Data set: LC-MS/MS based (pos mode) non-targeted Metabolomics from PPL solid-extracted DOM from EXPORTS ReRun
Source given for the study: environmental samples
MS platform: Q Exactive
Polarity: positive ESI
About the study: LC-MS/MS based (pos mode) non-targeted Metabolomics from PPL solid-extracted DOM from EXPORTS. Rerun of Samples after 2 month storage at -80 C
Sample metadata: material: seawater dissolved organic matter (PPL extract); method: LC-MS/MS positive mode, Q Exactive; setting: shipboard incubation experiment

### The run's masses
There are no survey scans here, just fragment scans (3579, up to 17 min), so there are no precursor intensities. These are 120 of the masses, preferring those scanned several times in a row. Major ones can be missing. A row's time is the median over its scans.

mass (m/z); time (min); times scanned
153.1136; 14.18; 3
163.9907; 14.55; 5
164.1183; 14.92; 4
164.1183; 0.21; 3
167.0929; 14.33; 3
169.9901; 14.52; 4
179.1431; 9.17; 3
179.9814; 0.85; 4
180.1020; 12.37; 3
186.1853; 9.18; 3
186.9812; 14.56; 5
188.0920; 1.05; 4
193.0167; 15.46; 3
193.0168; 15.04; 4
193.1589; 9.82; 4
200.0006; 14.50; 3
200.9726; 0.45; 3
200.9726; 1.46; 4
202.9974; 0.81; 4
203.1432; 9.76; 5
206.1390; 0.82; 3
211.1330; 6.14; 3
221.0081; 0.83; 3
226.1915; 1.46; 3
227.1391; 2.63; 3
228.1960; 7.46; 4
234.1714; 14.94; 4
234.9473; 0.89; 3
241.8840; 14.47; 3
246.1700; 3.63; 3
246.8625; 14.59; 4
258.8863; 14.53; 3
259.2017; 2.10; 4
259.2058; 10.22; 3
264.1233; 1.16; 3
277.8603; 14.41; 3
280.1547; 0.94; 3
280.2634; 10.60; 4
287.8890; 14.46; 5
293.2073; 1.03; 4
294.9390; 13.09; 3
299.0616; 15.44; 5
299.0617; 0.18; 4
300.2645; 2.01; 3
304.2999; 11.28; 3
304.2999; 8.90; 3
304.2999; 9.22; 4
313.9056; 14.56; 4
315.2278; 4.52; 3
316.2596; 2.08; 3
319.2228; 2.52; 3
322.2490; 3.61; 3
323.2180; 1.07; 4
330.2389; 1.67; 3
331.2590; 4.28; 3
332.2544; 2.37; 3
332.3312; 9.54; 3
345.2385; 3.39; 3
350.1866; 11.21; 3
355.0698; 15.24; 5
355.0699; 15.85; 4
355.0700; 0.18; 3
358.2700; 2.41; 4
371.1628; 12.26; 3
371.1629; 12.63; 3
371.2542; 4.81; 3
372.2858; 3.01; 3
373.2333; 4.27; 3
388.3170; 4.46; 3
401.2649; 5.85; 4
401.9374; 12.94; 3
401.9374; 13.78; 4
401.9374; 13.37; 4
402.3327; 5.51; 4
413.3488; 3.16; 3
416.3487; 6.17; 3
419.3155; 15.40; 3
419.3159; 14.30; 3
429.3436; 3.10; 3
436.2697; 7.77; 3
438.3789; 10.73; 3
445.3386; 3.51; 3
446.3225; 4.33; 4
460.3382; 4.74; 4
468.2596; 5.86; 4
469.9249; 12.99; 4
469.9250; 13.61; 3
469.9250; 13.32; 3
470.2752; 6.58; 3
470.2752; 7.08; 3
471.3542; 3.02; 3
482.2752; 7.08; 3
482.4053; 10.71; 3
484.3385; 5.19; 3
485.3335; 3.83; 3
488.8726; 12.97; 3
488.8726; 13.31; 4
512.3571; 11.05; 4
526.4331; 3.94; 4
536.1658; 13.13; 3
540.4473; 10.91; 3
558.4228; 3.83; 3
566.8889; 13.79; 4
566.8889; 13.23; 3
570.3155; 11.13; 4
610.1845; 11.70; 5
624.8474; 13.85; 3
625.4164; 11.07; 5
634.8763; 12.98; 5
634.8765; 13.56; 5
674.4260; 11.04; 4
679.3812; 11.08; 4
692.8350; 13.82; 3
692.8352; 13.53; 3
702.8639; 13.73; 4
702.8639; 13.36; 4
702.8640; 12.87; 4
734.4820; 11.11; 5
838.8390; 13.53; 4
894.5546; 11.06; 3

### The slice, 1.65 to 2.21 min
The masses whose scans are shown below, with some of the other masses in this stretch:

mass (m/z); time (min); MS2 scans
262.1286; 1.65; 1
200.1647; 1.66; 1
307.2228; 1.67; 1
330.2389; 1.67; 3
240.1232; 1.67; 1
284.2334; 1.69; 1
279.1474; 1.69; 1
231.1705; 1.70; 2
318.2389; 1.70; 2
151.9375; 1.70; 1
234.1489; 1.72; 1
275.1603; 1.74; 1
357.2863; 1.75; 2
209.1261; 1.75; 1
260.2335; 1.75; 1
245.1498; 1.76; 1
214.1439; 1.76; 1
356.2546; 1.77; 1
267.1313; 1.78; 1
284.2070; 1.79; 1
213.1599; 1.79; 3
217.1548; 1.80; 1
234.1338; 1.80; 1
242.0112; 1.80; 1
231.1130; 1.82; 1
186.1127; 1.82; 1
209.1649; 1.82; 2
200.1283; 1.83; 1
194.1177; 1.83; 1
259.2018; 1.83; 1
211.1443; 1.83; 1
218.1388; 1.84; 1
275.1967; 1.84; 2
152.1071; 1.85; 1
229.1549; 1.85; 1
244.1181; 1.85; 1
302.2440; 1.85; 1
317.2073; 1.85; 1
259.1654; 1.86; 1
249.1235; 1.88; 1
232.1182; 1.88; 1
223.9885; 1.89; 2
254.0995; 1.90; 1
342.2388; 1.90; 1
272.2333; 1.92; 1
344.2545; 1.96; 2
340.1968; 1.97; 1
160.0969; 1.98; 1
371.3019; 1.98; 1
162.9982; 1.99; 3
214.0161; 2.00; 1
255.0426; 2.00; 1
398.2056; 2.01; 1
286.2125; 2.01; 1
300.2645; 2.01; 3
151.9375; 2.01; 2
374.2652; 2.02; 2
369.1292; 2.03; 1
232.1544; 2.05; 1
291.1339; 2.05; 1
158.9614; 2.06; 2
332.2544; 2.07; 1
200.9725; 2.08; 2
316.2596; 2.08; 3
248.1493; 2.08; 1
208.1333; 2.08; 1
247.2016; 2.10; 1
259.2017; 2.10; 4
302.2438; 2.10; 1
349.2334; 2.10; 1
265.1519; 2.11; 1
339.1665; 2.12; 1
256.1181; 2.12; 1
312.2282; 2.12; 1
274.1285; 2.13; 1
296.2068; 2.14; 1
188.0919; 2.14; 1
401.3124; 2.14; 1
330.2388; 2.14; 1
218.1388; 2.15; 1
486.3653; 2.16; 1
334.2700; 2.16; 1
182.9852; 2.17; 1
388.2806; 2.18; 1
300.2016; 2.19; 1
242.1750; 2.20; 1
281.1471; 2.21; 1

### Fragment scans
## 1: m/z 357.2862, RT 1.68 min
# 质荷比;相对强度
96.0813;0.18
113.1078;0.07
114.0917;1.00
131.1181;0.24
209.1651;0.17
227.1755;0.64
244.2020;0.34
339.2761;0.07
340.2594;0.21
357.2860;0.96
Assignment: C18H37N4O3+; most likely C18H36N4O3 as [M+H]+. No structure assigned.
Peak assignments:
- 96.0813 = C6H10N+
- 113.1078 = C6H13N2+
- 114.0917 = C6H12NO+
- 131.1181 = C6H15N2O+
- 209.1651 = C12H21N2O+
- 227.1755 = C12H23N2O2+
- 244.2020 = C12H26N3O2+
- 339.2761 = C18H35N4O2+ loss of H2O
- 340.2594 = C18H34N3O3+ loss of NH3
- 357.2860 = C18H37N4O3+ precursor
Ranked candidates for C18H36N4O3 [M+H]+:
- NCCCCCC(=O)NCCCCCC(=O)NCCCCCC(N)=O (in silico), p=0.21
- something else, p=0.79

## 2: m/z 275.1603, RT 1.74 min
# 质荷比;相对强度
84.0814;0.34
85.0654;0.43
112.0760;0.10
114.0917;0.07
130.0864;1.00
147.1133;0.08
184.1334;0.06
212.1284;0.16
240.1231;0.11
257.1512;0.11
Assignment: The ion is C12H23N2O5+. Likely class: Carboxylic acids and derivatives.
Peak assignments:
- 84.0814 = C5H10N+
- 85.0654 = C5H9O+
- 112.0760 = C6H10NO+
- 114.0917 = C6H12NO+
- 130.0864 = C6H12NO2+
- 147.1133 = C6H15N2O2+
- 184.1334 = C10H18NO2+ loss of C2H5NO3
- 212.1284 = C11H18NO3+ loss of CH5NO2
- 240.1231 = C12H18NO4+ loss of H2O + NH3
- 257.1512 = C12H21N2O4+ loss of H2O

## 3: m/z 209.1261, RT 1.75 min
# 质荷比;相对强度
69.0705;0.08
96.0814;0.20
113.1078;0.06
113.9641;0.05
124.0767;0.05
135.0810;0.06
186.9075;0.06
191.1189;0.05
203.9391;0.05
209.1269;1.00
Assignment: C9H18N2NaO2+; most likely C9H18N2O2 as [M+Na]+. No structure assigned. This ion alone may not settle the call.
Peak assignments:
- 69.0705 = C5H9+
- 96.0814 = C6H10N+
- 113.1078 = C6H13N2+ loss of C3H5NaO2
- 124.0767 = C7H10NO+
- 135.0810 = C9H11O+
- 209.1269 = C9H18N2NaO2+ precursor

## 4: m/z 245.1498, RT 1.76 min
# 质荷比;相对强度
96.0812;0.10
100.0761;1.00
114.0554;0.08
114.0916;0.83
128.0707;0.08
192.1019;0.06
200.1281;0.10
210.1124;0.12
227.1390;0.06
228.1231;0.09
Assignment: The ion is C11H21N2O4+.
Peak assignments:
- 96.0812 = C6H10N+
- 100.0761 = C5H10NO+
- 114.0554 = C5H8NO2+
- 114.0916 = C6H12NO+
- 128.0707 = C6H10NO2+
- 192.1019 = C11H14NO2+ loss of 2 H2O + NH3
- 200.1281 = C10H18NO3+ loss of CH3NO
- 210.1124 = C11H16NO3+ loss of H2O + NH3
- 227.1390 = C11H19N2O3+ loss of H2O
- 228.1231 = C11H18NO4+ loss of NH3

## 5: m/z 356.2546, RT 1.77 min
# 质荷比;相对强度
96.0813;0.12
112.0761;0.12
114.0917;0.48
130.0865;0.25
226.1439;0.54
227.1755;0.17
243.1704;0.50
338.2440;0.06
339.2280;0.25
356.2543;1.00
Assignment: The ion is C18H34N3O4+.
Peak assignments:
- 96.0813 = C6H10N+
- 112.0761 = C6H10NO+
- 114.0917 = C6H12NO+
- 130.0865 = C6H12NO2+
- 226.1439 = C12H20NO3+
- 227.1755 = C12H23N2O2+
- 243.1704 = C12H23N2O3+
- 338.2440 = C18H32N3O3+ loss of H2O
- 339.2280 = C18H31N2O4+ loss of NH3
- 356.2543 = C18H34N3O4+ precursor

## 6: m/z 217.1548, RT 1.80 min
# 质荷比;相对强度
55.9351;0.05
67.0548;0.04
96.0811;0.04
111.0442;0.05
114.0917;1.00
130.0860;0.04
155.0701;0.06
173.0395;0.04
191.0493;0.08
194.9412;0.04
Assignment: C10H21N2O3+; most likely C10H20N2O3 as [M+H]+. No structure assigned.
Peak assignments:
- 111.0442 = C6H7O2+
- 114.0917 = C6H12NO+
- 130.0860 = C6H12NO2+ loss of C4H9NO

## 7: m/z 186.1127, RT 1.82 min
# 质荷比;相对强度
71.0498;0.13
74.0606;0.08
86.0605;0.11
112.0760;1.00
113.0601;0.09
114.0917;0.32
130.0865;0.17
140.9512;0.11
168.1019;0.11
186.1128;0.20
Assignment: The ion is C9H16NO3+.
Peak assignments:
- 71.0498 = C4H7O+
- 74.0606 = C3H8NO+
- 86.0605 = C4H8NO+
- 112.0760 = C6H10NO+ loss of C3H6O2
- 113.0601 = C6H9O2+ loss of C3H7NO
- 114.0917 = C6H12NO+ loss of C3H4O2
- 130.0865 = C6H12NO2+ loss of C3H4O
- 168.1019 = C9H14NO2+ loss of H2O
- 186.1128 = C9H16NO3+ precursor

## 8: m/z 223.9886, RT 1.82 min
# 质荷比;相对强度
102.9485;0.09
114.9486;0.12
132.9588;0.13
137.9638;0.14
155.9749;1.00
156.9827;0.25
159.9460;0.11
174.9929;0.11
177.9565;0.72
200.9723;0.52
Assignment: Reads as inorganic or metal-containing ion.

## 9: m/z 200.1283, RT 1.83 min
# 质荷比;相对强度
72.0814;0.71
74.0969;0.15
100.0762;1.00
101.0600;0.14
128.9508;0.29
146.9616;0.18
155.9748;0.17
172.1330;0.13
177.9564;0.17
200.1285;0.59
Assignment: Comes out with scan 6, and the two masses fit one molecule, C10H20N2O3, as [M+H]+ there and [M+H-NH3]+ here. So this ion is probably C10H18NO3+.
Peak assignments:
- 72.0814 = C4H10N+
- 74.0969 = C4H12N+
- 100.0762 = C5H10NO+
- 101.0600 = C5H9O2+ loss of C5H9NO
- 172.1330 = C9H18NO2+ loss of CO
- 200.1285 = C10H18NO3+ precursor

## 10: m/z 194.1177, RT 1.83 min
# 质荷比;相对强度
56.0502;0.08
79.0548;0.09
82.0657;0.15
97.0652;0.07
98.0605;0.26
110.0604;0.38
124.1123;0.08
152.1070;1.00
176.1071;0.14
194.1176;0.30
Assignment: The ion is C11H16NO2+.
Peak assignments:
- 56.0502 = C3H6N+
- 79.0548 = C6H7+
- 82.0657 = C5H8N+
- 97.0652 = C6H9O+ loss of C5H7NO
- 98.0605 = C5H8NO+ loss of C6H8O
- 110.0604 = C6H8NO+ loss of C5H8O
- 124.1123 = C8H14N+ loss of C3H2O2
- 152.1070 = C9H14NO+ loss of C2H2O
- 176.1071 = C11H14NO+ loss of H2O
- 194.1176 = C11H16NO2+ precursor

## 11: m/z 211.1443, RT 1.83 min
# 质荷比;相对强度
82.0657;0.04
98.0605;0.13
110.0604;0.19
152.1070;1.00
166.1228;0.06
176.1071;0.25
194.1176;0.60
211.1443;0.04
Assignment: The ion is C11H19N2O2+.
Peak assignments:
- 98.0605 = C5H8NO+
- 110.0604 = C6H8NO+
- 152.1070 = C9H14NO+ loss of C2H5NO
- 166.1228 = C10H16NO+ loss of CH3NO
- 176.1071 = C11H14NO+ loss of H2O + NH3
- 194.1176 = C11H16NO2+ loss of NH3
- 211.1443 = C11H19N2O2+ precursor

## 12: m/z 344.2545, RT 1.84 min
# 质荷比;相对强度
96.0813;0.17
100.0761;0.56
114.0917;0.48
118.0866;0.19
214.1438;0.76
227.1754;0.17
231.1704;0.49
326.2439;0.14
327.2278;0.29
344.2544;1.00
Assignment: C17H34N3O4+; most likely C17H33N3O4 as [M+H]+. No structure assigned.
Peak assignments:
- 96.0813 = C6H10N+
- 100.0761 = C5H10NO+
- 114.0917 = C6H12NO+
- 118.0866 = C5H12NO2+
- 214.1438 = C11H20NO3+
- 227.1754 = C12H23N2O2+
- 231.1704 = C11H23N2O3+
- 326.2439 = C17H32N3O3+ loss of H2O
- 327.2278 = C17H31N2O4+ loss of NH3
- 344.2544 = C17H34N3O4+ precursor
Ranked candidates for C17H33N3O4 [M+H]+:
- NCCCCCC(=O)NCCCCCC(=O)NCCCCC(=O)O (in silico), p=0.14
- CC(C)C(NC(=O)CCCCCNC(=O)CCCCCN)C(=O)O (in silico), p=0.03
- something else, p=0.83

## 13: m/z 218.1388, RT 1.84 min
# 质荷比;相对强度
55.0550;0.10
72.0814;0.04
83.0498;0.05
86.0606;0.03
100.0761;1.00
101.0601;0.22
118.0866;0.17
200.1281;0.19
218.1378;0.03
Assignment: The ion is C10H20NO4+.
Peak assignments:
- 55.0550 = C4H7+
- 72.0814 = C4H10N+
- 83.0498 = C5H7O+
- 100.0761 = C5H10NO+
- 101.0601 = C5H9O2+
- 118.0866 = C5H12NO2+
- 200.1281 = C10H18NO3+ loss of H2O
- 218.1378 = C10H20NO4+ precursor

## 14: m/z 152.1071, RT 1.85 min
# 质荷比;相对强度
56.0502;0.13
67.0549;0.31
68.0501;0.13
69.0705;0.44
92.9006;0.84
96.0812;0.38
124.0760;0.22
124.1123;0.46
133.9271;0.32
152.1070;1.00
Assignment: The ion is C9H14NO+.
Peak assignments:
- 56.0502 = C3H6N+ loss of C6H8O
- 67.0549 = C5H7+ loss of C4H7NO
- 68.0501 = C4H6N+ loss of C5H8O
- 69.0705 = C5H9+ loss of C4H5NO
- 96.0812 = C6H10N+ loss of C3H4O
- 124.0760 = C7H10NO+ loss of C2H4
- 124.1123 = C8H14N+ loss of CO
- 152.1070 = C9H14NO+ precursor

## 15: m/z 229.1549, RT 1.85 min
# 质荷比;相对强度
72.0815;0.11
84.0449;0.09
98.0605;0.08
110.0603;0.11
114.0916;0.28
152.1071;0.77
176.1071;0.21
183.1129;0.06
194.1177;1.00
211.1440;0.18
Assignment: Ion formula probably C11H21N2O3+.
Peak assignments:
- 72.0815 = C4H10N+
- 84.0449 = C4H6NO+
- 98.0605 = C5H8NO+
- 110.0603 = C6H8NO+
- 114.0916 = C6H12NO+
- 152.1071 = C9H14NO+ loss of C2H7NO2
- 176.1071 = C11H14NO+ loss of 2 H2O + NH3
- 183.1129 = C9H15N2O2+ loss of C2H6O
- 194.1177 = C11H16NO2+ loss of H2O + NH3
- 211.1440 = C11H19N2O2+ loss of H2O

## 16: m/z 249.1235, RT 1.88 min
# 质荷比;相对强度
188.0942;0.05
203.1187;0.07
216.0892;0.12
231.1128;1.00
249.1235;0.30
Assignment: C13H17N2O3+; most likely C13H16N2O3 as [M+H]+. No structure assigned.
Peak assignments:
- 203.1187 = C12H15N2O+ loss of CH2O2
- 216.0892 = C12H12N2O2+•
- 231.1128 = C13H15N2O2+ loss of H2O
- 249.1235 = C13H17N2O3+ precursor
Ranked candidates for C13H16N2O3 [M+H]+:
- CC1=C(N2CC2)C(=O)C(CCO)=C(N2CC2)C1=O, p=0.07
- Cc1c(CO)c2c(n1C)C(=O)C=C(N(C)C)C2=O, p=0.07
- something else, p=0.86

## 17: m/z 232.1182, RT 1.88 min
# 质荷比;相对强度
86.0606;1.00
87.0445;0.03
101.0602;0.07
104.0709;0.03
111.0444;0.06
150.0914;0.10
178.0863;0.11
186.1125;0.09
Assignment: C10H18NO5+; most likely C10H17NO5 as [M+H]+. No structure assigned.
Peak assignments:
- 86.0606 = C4H8NO+
- 101.0602 = C5H9O2+
- 111.0444 = C6H7O2+
- 150.0914 = C9H12NO+
- 178.0863 = C10H12NO2+ loss of 3 H2O
- 186.1125 = C9H16NO3+ loss of CH2O2
Ranked candidates for C10H17NO5 [M+H]+:
- 6-(3-carboxypropylamino)-6-oxohexanoic acid, O=C(O)CCCCC(=O)NCCCC(=O)O (in silico), p=0.15
- something else, p=0.85

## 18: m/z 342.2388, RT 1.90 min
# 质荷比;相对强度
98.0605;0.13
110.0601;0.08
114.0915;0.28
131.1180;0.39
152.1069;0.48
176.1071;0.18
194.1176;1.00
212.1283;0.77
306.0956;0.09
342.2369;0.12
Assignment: C17H32N3O4+; most likely C17H31N3O4 as [M+H]+. No structure assigned.
Peak assignments:
- 98.0605 = C5H8NO+
- 110.0601 = C6H8NO+
- 114.0915 = C6H12NO+
- 131.1180 = C6H15N2O+
- 152.1069 = C9H14NO+
- 176.1071 = C11H14NO+
- 194.1176 = C11H16NO2+
- 212.1283 = C11H18NO3+
- 342.2369 = C17H32N3O4+ precursor

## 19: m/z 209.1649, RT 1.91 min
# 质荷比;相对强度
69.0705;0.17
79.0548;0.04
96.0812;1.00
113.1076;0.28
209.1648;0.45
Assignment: The ion is C12H21N2O+. May be an in-source fragment.
Peak assignments:
- 69.0705 = C5H9+
- 96.0812 = C6H10N+
- 113.1076 = C6H13N2+ loss of C6H8O
- 209.1648 = C12H21N2O+ precursor

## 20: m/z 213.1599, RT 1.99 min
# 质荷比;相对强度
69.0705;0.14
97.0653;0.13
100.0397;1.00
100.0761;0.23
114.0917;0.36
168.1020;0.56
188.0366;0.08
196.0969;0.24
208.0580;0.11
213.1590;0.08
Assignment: The ion is C11H21N2O2+.
Peak assignments:
- 69.0705 = C5H9+
- 97.0653 = C6H9O+
- 100.0397 = C4H6NO2+
- 100.0761 = C5H10NO+
- 114.0917 = C6H12NO+ loss of C5H9NO
- 168.1020 = C9H14NO2+ loss of C2H7N
- 213.1590 = C11H21N2O2+ precursor

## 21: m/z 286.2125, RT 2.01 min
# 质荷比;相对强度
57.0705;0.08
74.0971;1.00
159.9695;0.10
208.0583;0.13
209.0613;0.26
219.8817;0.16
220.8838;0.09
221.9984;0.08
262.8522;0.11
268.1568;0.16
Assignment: Ion formula probably C14H28N3O3+. This scan alone may not settle the call.
Peak assignments:
- 57.0705 = C4H9+
- 74.0971 = C4H12N+

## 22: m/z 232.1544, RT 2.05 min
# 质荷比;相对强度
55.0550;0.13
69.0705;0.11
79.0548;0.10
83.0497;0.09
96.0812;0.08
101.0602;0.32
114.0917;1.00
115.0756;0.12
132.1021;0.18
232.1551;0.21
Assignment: The ion is C11H22NO4+.
Peak assignments:
- 55.0550 = C4H7+
- 69.0705 = C5H9+
- 79.0548 = C6H7+
- 83.0497 = C5H7O+
- 96.0812 = C6H10N+
- 101.0602 = C5H9O2+
- 114.0917 = C6H12NO+
- 115.0756 = C6H11O2+
- 132.1021 = C6H14NO2+
- 232.1551 = C11H22NO4+ precursor

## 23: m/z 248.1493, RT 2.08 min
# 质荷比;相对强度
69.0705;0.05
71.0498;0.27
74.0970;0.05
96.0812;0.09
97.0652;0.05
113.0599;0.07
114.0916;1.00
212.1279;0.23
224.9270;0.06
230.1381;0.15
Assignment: C11H22NO5+; most likely C11H21NO5 as [M+H]+. No structure assigned.
Peak assignments:
- 69.0705 = C5H9+
- 71.0498 = C4H7O+
- 74.0970 = C4H12N+
- 96.0812 = C6H10N+
- 97.0652 = C6H9O+
- 113.0599 = C6H9O2+
- 114.0916 = C6H12NO+
- 212.1279 = C11H18NO3+ loss of 2 H2O

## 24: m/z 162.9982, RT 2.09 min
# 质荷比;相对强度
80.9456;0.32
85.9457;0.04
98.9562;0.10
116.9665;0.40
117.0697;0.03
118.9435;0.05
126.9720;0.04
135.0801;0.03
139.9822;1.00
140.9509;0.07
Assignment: Reads as inorganic or metal-containing ion.

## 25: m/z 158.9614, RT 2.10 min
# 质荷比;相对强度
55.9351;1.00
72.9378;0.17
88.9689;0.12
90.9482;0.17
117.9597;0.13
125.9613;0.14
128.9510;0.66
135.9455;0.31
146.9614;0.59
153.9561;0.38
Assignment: Reads as salt cluster ion.

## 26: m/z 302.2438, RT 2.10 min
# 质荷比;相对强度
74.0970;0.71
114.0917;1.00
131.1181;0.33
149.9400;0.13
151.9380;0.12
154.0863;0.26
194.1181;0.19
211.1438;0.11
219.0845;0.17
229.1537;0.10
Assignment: Fragments with one fitting formula: 131.1181 C6H15N2O+, 114.0917 C6H12NO+, 74.0970 C4H12N+. Formula candidates: C15H32N3O3+, score 0.34.

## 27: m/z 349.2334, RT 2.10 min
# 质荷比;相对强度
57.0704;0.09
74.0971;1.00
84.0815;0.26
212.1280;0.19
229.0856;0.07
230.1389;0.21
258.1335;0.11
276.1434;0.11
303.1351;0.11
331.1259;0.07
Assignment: Fragments with one fitting formula: 84.0815 C5H10N+, 74.0971 C4H12N+, 57.0704 C4H9+. Commonly read as 84.0815 (lysine or pipecolate immonium), though other structures fit. Formula candidates: C16H33N2O6+, score 0.23.

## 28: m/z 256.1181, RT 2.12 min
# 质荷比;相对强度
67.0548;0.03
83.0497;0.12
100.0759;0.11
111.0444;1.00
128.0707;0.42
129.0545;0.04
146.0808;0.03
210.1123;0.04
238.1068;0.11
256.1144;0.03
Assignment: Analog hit: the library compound | CC(C)C(NC(=O)CNCc1ccc(CO)o1)C(=O)O | [M+H]+ | delta -29.0265 | -CH3N. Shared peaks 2, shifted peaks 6. Likely C12H17NO5, observed as [M+H]+. Treat the relationship as a lead only.
Peak assignments:
- 83.0497 = C5H7O+
- 100.0759 = C5H10NO+
- 111.0444 = C6H7O2+
- 128.0707 = C6H10NO2+
- 146.0808 = C6H12NO3+

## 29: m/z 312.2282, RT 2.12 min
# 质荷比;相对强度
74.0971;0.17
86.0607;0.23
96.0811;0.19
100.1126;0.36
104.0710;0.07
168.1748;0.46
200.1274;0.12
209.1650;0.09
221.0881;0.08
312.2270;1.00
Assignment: Fragments with one fitting formula: 168.1748 C11H22N+, 104.0710 C4H10NO2+, 100.1126 C6H14N+, 96.0811 C6H10N+, 86.0607 C4H8NO+, 74.0971 C4H12N+. Formula candidates: C16H30N3O3+, score 0.47.

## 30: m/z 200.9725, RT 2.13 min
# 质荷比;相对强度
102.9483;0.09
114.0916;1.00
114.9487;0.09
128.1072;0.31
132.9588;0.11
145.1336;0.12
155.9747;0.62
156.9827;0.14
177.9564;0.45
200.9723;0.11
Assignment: Reads as inorganic or metal-containing ion.

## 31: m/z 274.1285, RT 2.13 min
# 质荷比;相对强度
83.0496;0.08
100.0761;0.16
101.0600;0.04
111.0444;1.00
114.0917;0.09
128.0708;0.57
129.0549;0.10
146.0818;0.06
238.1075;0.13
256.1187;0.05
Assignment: C12H20NO6+; most likely C12H19NO6 as [M+H]+. No structure assigned.
Peak assignments:
- 83.0496 = C5H7O+
- 100.0761 = C5H10NO+
- 101.0600 = C5H9O2+
- 111.0444 = C6H7O2+
- 114.0917 = C6H12NO+
- 128.0708 = C6H10NO2+
- 129.0549 = C6H9O3+
- 146.0818 = C6H12NO3+
- 238.1075 = C12H16NO4+ loss of 2 H2O
- 256.1187 = C12H18NO5+ loss of H2O

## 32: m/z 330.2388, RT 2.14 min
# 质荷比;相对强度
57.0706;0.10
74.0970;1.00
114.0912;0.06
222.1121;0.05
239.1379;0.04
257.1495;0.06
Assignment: The ion is C16H32N3O4+. This scan alone may not settle the call.
Peak assignments:
- 57.0706 = C4H9+
- 74.0970 = C4H12N+
- 114.0912 = C6H12NO+
- 257.1495 = C12H21N2O4+ loss of C4H11N

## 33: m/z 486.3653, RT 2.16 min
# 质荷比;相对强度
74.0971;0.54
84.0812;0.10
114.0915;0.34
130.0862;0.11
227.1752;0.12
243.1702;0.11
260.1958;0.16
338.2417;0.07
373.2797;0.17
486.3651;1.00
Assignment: C24H48N5O5+; most likely C24H47N5O5 as [M+H]+. No structure assigned.
Peak assignments:
- 74.0971 = C4H12N+
- 84.0812 = C5H10N+
- 114.0915 = C6H12NO+
- 130.0862 = C6H12NO2+
- 227.1752 = C12H23N2O2+
- 243.1702 = C12H23N2O3+
- 338.2417 = C13H32N5O5+
- 486.3651 = C24H48N5O5+ precursor

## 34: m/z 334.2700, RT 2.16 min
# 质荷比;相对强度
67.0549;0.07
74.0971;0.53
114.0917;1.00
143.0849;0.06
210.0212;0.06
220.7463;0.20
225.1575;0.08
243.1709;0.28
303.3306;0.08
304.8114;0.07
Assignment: Fragments with one fitting formula: 114.0917 C6H12NO+, 74.0971 C4H12N+, 67.0549 C5H7+. Formula candidates: C16H36N3O4+, score 0.24.

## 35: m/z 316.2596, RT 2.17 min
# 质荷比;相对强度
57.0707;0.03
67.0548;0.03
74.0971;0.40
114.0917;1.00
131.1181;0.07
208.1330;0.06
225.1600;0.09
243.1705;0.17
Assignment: Ion formula probably C16H34N3O3+. This ion alone may not settle the call.
Peak assignments:
- 74.0971 = C4H12N+
- 114.0917 = C6H12NO+
- 131.1181 = C6H15N2O+
- 243.1705 = C12H23N2O3+ loss of C4H11N

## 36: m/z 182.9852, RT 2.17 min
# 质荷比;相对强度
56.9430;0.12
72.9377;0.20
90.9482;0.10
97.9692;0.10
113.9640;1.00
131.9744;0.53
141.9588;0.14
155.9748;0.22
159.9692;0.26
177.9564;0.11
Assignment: Reads as inorganic or metal-containing ion.

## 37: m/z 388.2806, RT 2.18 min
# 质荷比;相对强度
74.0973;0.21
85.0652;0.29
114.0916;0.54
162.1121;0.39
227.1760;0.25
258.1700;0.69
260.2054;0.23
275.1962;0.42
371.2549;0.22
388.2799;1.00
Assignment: C19H38N3O5+; most likely C19H37N3O5 as [M+H]+. No structure assigned.
Peak assignments:
- 74.0973 = C4H12N+
- 85.0652 = C5H9O+
- 114.0916 = C6H12NO+
- 162.1121 = C7H16NO3+
- 227.1760 = C12H23N2O2+
- 258.1700 = C13H24NO4+
- 371.2549 = C19H35N2O5+ loss of NH3
- 388.2799 = C19H38N3O5+ precursor

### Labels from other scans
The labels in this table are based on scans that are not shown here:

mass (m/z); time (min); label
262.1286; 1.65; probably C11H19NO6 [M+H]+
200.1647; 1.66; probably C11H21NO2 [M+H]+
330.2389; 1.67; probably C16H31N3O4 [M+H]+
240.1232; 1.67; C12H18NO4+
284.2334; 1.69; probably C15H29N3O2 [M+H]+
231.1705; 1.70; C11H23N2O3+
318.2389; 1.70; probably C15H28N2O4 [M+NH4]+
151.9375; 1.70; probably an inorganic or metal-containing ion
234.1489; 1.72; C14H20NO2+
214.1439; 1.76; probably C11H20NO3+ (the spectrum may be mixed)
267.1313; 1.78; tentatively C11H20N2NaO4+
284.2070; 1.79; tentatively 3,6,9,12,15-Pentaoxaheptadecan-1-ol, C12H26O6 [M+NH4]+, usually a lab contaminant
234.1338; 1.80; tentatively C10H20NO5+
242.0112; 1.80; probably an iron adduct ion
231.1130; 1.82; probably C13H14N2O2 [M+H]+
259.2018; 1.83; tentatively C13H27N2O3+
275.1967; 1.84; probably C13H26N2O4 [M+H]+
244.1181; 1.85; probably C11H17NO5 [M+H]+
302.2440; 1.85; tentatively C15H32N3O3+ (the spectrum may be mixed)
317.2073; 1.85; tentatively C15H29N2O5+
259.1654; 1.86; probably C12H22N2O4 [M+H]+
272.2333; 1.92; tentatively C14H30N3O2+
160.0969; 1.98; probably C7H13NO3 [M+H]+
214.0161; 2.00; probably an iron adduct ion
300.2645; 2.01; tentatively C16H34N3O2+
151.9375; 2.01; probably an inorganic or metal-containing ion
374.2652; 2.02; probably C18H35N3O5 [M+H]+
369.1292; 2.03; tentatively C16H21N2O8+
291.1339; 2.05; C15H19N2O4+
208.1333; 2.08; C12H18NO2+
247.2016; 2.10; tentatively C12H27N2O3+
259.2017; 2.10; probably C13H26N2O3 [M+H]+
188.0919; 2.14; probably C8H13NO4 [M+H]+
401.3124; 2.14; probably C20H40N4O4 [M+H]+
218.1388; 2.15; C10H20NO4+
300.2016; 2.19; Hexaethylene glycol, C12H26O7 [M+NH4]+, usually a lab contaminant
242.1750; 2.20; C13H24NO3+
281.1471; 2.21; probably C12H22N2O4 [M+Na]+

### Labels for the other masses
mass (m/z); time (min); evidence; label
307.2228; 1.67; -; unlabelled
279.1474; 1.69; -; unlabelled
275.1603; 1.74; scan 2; C12H23N2O5+
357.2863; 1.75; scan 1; probably C18H36N4O3 [M+H]+
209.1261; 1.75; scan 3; probably C9H18N2O2 [M+Na]+
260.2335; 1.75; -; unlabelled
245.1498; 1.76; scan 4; C11H21N2O4+
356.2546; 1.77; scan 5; C18H34N3O4+
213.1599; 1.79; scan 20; C11H21N2O2+
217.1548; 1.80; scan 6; probably C10H20N2O3 [M+H]+
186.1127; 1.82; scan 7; C9H16NO3+
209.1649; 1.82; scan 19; C12H21N2O+
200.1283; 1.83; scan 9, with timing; probably [M+H-NH3]+ of the molecule that gives 217.1548 (C10H20N2O3)
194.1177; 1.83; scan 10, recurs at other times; C11H16NO2+ (perhaps background, or a peak's tail)
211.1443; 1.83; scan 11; C11H19N2O2+
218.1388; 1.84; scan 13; C10H20NO4+
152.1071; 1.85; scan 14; C9H14NO+
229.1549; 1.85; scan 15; tentatively C11H21N2O3+
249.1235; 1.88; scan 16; probably C13H16N2O3 [M+H]+
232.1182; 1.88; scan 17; probably C10H17NO5 [M+H]+
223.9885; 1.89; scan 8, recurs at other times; probably an inorganic or metal-containing ion (perhaps background, or a peak's tail)
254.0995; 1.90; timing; probably [M+Na]+ of the molecule that gives 232.1182 (C10H17NO5)
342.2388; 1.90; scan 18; probably C17H31N3O4 [M+H]+
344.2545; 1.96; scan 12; probably C17H33N3O4 [M+H]+
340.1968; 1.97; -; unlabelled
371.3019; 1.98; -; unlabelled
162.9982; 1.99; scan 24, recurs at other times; probably an inorganic or metal-containing ion (perhaps background, or a peak's tail)
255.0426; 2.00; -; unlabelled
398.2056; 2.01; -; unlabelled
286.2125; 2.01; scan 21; tentatively C14H28N3O3+
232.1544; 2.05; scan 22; C11H22NO4+
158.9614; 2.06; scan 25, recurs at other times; probably a salt cluster ion (perhaps background, or a peak's tail)
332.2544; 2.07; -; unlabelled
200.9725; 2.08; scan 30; probably an inorganic or metal-containing ion
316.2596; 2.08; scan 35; tentatively C16H34N3O3+
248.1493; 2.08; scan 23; probably C11H21NO5 [M+H]+
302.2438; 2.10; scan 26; unlabelled
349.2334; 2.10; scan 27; unlabelled
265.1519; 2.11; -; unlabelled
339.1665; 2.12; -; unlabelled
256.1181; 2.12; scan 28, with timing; probably [M+H-H2O]+ of the molecule that gives 274.1285 (C12H19NO6)
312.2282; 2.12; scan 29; unlabelled
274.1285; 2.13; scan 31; probably C12H19NO6 [M+H]+
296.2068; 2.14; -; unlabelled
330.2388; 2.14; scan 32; probably C16H32N3O4+
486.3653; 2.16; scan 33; probably C24H47N5O5 [M+H]+
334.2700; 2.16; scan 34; unlabelled
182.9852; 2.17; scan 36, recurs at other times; probably an inorganic or metal-containing ion (perhaps background, or a peak's tail)
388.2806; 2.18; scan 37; probably C19H37N3O5 [M+H]+

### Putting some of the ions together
- At 1.80 min, 2 masses probably come from one molecule, C10H20N2O3: 217.1548 [M+H]+ and 200.1283 [M+H-NH3]+.
- At 1.88 min, 2 masses probably come from one molecule, C10H17NO5: 232.1182 [M+H]+ and 254.0995 [M+Na]+.
- At 2.13 min, 2 masses probably come from one molecule, C12H19NO6: 274.1285 [M+H]+ and 256.1181 [M+H-H2O]+.